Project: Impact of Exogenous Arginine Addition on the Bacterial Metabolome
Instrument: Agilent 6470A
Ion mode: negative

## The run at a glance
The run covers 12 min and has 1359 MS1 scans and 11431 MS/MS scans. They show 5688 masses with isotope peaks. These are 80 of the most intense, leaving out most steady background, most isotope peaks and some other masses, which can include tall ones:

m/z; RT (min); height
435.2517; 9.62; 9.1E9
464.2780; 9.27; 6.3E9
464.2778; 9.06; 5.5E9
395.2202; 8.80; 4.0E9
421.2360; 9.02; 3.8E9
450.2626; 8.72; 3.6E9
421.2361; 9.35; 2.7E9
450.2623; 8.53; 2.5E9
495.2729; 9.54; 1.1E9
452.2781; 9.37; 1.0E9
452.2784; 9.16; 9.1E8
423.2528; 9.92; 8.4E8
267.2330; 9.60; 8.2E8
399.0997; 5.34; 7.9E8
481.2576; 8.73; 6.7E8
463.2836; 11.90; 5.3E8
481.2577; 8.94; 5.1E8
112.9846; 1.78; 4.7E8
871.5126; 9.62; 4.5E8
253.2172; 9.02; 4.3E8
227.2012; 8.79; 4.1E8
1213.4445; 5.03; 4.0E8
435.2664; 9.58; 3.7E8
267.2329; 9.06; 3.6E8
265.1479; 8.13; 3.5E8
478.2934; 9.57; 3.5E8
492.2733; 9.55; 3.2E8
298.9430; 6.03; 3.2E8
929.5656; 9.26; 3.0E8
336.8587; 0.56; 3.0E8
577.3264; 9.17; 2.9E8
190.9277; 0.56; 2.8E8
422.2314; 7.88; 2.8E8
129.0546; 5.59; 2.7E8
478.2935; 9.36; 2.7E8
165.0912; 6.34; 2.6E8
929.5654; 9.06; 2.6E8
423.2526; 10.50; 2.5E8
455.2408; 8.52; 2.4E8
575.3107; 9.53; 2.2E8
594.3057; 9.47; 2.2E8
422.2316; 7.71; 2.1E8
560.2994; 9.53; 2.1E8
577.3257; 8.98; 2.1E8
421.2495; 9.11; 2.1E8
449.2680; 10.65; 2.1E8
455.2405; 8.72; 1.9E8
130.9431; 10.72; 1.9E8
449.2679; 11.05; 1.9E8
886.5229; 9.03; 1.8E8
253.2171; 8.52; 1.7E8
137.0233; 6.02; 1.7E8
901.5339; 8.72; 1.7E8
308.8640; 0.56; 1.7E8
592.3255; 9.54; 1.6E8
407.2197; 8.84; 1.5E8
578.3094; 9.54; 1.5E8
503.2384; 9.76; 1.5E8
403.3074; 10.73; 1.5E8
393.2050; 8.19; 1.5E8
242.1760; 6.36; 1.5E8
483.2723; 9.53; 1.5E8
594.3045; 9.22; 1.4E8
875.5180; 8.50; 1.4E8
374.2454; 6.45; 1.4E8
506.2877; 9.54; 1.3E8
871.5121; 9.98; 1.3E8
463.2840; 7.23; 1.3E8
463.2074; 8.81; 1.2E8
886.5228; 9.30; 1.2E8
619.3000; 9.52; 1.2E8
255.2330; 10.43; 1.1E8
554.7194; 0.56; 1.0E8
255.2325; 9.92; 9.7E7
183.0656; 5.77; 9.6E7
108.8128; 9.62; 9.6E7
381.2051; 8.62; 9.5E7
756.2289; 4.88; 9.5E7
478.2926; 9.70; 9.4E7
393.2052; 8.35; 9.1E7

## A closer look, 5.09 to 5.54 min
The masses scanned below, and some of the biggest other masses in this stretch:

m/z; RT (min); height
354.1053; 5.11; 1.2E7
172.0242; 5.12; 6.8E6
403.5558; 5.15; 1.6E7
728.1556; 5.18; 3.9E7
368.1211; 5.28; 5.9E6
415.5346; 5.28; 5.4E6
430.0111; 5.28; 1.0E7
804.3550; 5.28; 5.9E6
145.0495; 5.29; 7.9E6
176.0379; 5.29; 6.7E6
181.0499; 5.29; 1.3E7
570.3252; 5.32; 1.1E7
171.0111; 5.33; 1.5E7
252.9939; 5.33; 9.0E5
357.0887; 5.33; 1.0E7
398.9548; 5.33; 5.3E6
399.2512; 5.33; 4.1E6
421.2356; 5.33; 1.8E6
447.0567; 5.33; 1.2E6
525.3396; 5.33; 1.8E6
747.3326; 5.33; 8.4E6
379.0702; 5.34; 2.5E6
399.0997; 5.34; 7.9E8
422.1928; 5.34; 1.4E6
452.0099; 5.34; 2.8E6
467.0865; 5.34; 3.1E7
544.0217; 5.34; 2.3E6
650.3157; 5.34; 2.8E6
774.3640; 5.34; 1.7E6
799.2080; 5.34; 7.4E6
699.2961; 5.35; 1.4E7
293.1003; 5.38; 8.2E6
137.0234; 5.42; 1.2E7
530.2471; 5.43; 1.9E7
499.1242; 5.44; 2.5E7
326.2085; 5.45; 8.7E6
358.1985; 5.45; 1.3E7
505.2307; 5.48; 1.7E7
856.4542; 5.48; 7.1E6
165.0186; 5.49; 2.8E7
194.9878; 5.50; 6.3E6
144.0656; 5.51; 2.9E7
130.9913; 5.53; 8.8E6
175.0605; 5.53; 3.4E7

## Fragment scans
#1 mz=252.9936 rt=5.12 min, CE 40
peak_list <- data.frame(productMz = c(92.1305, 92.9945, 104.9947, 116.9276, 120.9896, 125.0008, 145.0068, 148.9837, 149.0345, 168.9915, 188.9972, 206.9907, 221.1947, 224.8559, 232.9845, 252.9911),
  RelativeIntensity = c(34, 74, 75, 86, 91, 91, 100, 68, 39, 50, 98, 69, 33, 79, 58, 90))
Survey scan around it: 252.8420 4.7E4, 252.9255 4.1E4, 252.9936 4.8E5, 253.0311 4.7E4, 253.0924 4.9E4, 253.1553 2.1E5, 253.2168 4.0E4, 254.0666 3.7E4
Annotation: The ion is C6H3F6O4-.
Peak formulas, by exact mass: 252.9911 = precursor; 188.9972 = C5H2F5O2- (CHFO2 lost); 148.9837 = C5F3O2-; 145.0068 = C4H2F5-; 120.9896 = C4F3O-; 104.9947 = C4F3-; 92.9945 = C3F3-

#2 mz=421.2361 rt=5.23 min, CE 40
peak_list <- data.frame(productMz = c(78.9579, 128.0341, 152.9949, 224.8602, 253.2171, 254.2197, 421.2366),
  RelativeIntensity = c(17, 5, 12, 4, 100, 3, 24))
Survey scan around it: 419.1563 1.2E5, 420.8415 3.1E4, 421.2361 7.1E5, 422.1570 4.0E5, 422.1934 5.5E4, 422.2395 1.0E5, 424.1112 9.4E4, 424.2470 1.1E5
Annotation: Ion C20H38O7P-, likely [M-H]- of C20H39O7P; structure open. Likely class: Glycerophospholipids.
Peak formulas, by exact mass: 421.2366 = precursor; 253.2171 = C16H29O2-; 152.9949 = C3H6O5P-; 78.9579 = O3P-
Ranked candidates for C20H39O7P [M-H]-: CCCCCCC=CCCCCCCCC(=O)OCC(O)COP(=O)(O)OC (in silico): 0.17; CCCCCCC=CCCCCCCCC(=O)OC(CO)COP(=O)(O)OC (in silico): 0.04; none of these: 0.79

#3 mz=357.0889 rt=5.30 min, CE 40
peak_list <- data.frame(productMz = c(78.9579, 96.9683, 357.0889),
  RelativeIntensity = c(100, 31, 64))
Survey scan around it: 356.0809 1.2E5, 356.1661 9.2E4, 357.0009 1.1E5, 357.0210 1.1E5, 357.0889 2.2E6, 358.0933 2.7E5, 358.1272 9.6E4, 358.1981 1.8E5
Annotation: The ion is C11H22N2O7PS-.
Peak formulas, by exact mass: 357.0889 = precursor; 96.9683 = H2O4P-; 78.9579 = O3P-

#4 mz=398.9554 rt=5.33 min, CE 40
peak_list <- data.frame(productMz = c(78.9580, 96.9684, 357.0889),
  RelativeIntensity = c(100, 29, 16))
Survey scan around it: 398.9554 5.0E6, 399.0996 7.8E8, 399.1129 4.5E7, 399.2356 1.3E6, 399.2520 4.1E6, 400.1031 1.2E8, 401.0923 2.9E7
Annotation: Likely inorganic or metal-containing ion. The spectrum may be mixed.

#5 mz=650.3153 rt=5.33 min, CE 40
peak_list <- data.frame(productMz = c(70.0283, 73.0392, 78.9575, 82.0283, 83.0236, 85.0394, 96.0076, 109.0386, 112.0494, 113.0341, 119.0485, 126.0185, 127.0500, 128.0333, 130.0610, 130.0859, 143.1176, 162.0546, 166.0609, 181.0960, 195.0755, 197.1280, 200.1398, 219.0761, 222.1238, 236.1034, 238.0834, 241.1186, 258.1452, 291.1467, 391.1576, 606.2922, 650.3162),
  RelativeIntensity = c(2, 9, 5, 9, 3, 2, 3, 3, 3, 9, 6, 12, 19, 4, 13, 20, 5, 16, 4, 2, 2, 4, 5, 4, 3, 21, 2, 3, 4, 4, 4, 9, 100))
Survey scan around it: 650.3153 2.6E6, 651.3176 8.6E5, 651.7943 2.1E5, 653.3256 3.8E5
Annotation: Unknown.

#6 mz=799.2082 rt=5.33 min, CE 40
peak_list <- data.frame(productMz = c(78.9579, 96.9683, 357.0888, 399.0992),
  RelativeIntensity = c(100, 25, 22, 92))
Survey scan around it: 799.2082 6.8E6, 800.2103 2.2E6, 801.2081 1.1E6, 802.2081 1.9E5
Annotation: The ion is C26H49N4O16P2S2-. Another ion of the same compound would help confirm this.
Peak formulas, by exact mass: 96.9683 = H2O4P-; 78.9579 = O3P-

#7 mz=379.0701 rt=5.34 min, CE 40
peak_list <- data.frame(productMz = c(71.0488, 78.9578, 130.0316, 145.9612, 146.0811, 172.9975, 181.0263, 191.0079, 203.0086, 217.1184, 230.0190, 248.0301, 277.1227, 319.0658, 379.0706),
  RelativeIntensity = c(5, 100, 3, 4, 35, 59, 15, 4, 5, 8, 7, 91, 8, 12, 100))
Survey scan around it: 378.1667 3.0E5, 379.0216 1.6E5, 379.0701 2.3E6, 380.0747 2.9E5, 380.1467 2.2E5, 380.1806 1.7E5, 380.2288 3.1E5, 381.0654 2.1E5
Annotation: [M+Na-2H]- of C11H23N2O7PS, probably Phosphopantetheine, CC(C)(COP(=O)(O)O)C(O)C(=O)NCCC(=O)NCCS. Another ion of the same compound would help confirm this.
Peak formulas, by exact mass: 379.0706 = precursor; 319.0658 = C9H17N2NaO7P- (C2H4S lost); 277.1227 = C11H21N2O4S-; 230.0190 = C6H10NNaO5P-; 217.1184 = C9H17N2O4-; 172.9975 = C4H7NaO4P-; 146.0811 = C6H12NO3-; 145.9612 = CH2NNaO4P-; 78.9578 = O3P- metaphosphate; 71.0488 = C4H7O-

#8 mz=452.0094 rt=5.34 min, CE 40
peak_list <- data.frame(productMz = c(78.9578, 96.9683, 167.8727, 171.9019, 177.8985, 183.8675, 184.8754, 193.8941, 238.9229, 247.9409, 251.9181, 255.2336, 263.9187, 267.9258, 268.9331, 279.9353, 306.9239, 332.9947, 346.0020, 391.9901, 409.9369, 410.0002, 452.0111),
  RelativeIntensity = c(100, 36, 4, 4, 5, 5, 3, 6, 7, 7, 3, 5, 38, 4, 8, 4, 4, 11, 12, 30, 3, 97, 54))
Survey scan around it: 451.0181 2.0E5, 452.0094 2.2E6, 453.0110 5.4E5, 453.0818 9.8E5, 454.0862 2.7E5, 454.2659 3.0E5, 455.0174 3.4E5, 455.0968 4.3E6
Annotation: Likely inorganic or metal-containing ion.

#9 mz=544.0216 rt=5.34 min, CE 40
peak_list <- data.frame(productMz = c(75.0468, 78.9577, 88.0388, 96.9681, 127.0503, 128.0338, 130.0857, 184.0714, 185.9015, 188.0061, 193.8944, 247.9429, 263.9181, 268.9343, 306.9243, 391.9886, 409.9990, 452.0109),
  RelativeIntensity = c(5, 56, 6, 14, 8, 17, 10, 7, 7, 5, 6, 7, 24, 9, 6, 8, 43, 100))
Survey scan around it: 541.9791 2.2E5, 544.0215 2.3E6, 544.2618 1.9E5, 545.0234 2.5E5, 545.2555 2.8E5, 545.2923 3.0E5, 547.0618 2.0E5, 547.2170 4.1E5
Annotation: Precursor ion composition C11H20N3O18P2-; no structure assigned.
Peak formulas, by exact mass: 452.0109 = C9H16N3O14P2- (C2H4O4 lost); 409.9990 = C7H14N3O13P2-; 391.9886 = C7H12N3O12P2-; 306.9243 = C4H5O12P2-; 268.9343 = C4H3N2O8P2-; 247.9429 = C2H3NO11P-; 184.0714 = C7H10N3O3-; 130.0857 = C6H12NO2-; 128.0338 = C5H6NO3-; 127.0503 = C5H7N2O2-; 96.9681 = H2O4P-; 78.9577 = O3P-

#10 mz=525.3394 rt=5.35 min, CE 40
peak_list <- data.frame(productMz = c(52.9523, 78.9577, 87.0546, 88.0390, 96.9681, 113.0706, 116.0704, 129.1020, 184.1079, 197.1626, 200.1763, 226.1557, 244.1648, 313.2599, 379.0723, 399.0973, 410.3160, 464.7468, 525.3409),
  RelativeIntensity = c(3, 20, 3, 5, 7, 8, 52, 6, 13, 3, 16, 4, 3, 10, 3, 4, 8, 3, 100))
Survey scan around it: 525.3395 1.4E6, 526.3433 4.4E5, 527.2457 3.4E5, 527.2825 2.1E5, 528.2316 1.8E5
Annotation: Unassigned.

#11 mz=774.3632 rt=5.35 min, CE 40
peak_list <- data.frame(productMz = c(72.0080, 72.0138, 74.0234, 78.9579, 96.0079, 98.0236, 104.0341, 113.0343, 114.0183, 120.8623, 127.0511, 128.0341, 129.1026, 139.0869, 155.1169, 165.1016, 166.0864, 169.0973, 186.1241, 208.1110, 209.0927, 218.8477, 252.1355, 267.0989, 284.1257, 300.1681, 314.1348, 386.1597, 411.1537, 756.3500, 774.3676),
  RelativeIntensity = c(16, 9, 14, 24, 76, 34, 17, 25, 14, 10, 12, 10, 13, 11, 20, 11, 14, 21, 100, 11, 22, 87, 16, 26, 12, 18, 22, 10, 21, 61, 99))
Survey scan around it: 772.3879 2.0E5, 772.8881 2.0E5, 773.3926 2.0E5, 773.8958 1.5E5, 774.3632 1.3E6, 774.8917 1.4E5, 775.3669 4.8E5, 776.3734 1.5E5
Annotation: Neutral losses: H2O to 756.3500.

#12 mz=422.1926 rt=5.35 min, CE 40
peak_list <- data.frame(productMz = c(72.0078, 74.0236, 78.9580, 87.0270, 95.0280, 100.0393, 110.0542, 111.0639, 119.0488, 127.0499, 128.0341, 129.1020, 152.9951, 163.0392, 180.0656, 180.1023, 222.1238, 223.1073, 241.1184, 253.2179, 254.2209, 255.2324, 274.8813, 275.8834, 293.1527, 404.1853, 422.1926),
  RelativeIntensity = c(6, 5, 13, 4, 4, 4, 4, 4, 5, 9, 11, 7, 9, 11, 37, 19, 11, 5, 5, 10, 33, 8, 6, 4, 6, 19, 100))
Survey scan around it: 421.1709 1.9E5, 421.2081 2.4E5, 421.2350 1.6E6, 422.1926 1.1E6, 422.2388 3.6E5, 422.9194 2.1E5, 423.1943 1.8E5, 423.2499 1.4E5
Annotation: Ion C20H28N3O7-, likely [M-H]- of C20H29N3O7; structure open.
Peak formulas, by exact mass: 422.1926 = precursor; 293.1527 = C18H19N3O-•; 241.1184 = C11H17N2O4-; 223.1073 = C11H15N2O3-; 222.1238 = C11H16N3O2-; 180.1023 = C10H14NO2-; 180.0656 = C9H10NO3-; 163.0392 = C9H7O3-; 129.1020 = C6H13N2O-; 128.0341 = C5H6NO3-; 127.0499 = C5H7N2O2-; 119.0488 = C8H7O-; 100.0393 = C4H6NO2-; 74.0236 = C2H4NO2-; 72.0078 = C2H2NO2-
Ranked candidates for C20H29N3O7 [M-H]-: Glu-Leu-Tyr, CC(C)CC(NC(=O)C(N)CCC(=O)O)C(=O)NC(Cc1ccc(O)cc1)C(=O)O: 0.11; Glu-Ile-Tyr, CCC(C)C(NC(=O)C(N)CCC(=O)O)C(=O)NC(Cc1ccc(O)cc1)C(=O)O: 0.10; none of these: 0.79

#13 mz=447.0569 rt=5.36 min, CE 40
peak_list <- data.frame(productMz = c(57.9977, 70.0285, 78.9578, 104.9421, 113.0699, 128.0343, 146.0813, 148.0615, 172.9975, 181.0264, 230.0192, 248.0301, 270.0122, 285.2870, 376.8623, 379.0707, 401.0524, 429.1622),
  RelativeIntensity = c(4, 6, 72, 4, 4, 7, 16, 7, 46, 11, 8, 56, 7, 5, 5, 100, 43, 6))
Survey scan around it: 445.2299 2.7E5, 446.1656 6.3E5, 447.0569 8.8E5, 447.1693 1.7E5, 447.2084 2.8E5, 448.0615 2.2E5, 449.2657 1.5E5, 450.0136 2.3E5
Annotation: No confident match or formula.

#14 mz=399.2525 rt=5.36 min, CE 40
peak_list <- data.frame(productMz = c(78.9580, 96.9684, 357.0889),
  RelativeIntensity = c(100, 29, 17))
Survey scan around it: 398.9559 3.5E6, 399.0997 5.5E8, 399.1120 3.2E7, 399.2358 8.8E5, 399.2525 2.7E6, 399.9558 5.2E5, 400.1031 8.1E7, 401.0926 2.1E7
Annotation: Formula candidates: C18H40O7P-, score 0.37. The spectrum may be mixed.

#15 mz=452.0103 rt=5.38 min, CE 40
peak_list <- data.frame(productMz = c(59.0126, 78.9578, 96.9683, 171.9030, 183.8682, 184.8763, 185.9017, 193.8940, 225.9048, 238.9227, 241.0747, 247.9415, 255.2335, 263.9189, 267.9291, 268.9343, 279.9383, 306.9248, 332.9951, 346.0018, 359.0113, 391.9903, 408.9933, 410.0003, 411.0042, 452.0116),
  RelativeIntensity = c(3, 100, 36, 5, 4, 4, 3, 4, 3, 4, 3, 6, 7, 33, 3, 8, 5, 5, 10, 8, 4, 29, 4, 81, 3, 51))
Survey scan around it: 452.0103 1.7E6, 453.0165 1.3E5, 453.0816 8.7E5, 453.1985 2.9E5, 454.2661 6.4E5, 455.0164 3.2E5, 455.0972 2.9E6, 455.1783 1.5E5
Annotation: Elutes with scan 9, which has this ion among its fragments, so it may be a piece broken off in the ion source. Going by this scan only: Likely inorganic or metal-containing ion.

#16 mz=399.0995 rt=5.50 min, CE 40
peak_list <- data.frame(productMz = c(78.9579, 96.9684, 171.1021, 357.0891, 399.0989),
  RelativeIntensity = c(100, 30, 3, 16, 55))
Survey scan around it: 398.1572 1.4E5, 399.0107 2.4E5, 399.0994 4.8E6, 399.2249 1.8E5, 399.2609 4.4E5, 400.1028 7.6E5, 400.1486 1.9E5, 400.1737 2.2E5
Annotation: Tentatively S-acetylphosphopantotheine, CC(=O)SCCNC(=O)CCNC(=O)C(O)C(C)(C)COP(=O)(O)O or a related isomer (C13H25N2O8PS, [M-H]-).
Peak formulas, by exact mass: 399.0989 = precursor; 357.0891 = C11H22N2O7PS- (C2H2O lost); 96.9684 = H2O4P-; 78.9579 = O3P-
Ranked candidates for C13H25N2O8PS [M-H]-: S-acetylphosphopantotheine, CC(=O)SCCNC(=O)CCNC(=O)C(O)C(C)(C)COP(=O)(O)O: 0.38; none of these: 0.62

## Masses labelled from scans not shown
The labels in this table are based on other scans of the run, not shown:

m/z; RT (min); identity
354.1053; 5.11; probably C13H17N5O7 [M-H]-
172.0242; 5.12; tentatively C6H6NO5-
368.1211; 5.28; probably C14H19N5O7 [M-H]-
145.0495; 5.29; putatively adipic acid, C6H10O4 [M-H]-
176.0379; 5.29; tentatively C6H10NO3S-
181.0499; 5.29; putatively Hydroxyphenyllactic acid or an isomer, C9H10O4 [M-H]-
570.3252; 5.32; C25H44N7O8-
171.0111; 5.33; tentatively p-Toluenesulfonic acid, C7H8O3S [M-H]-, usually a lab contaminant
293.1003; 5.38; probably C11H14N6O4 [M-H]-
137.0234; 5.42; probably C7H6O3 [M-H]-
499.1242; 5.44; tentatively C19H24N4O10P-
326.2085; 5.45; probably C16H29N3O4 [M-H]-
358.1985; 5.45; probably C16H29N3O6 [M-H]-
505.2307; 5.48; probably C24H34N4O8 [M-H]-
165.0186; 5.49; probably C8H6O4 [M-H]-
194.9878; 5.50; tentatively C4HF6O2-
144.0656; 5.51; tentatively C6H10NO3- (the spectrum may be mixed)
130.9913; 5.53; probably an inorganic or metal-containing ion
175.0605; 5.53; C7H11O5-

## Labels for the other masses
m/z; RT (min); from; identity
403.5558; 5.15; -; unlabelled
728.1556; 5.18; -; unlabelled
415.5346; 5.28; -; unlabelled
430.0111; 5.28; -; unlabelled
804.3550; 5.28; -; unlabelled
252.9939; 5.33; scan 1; C6H3F6O4-
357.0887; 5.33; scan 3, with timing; probably [M-H]- of the molecule that gives 379.0702 (likely Phosphopantetheine)
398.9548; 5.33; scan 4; probably an inorganic or metal-containing ion
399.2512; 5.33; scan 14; unlabelled
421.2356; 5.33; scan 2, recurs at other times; probably C20H39O7P [M-H]- (perhaps background, or a peak's tail)
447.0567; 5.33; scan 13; unlabelled
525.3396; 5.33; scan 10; unlabelled
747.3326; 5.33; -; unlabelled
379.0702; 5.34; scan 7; likely Phosphopantetheine, C11H23N2O7PS [M+Na-2H]-
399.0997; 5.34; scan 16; tentatively S-acetylphosphopantotheine or an isomer, C13H25N2O8PS [M-H]-
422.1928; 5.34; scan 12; probably C20H29N3O7 [M-H]-
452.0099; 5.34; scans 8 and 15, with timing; probably an in-source fragment of the molecule that gives 544.0217 (C11H20N3O18P2-)
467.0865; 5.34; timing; probably [M-H+HCOONa]- of the molecule that gives 399.0997 (tentatively S-acetylphosphopantotheine or an isomer)
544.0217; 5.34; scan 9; C11H20N3O18P2-
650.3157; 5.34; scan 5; unlabelled
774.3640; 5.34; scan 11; unlabelled
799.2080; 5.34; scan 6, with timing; probably [2M-H]- of the molecule that gives 399.0997 (tentatively S-acetylphosphopantotheine or an isomer)
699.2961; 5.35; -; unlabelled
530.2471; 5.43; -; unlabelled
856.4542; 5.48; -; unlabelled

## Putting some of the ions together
- At 5.34 min, 2 masses probably come from one molecule, likely Phosphopantetheine (C11H23N2O7PS): 379.0702 [M+Na-2H]- and 357.0887 [M-H]-.
- At 5.34 min, 3 masses probably come from one molecule, tentatively S-acetylphosphopantotheine or an isomer (C13H25N2O8PS): 399.0997 [M-H]-, 467.0865 [M-H+HCOONa]- and 799.2080 [2M-H]-.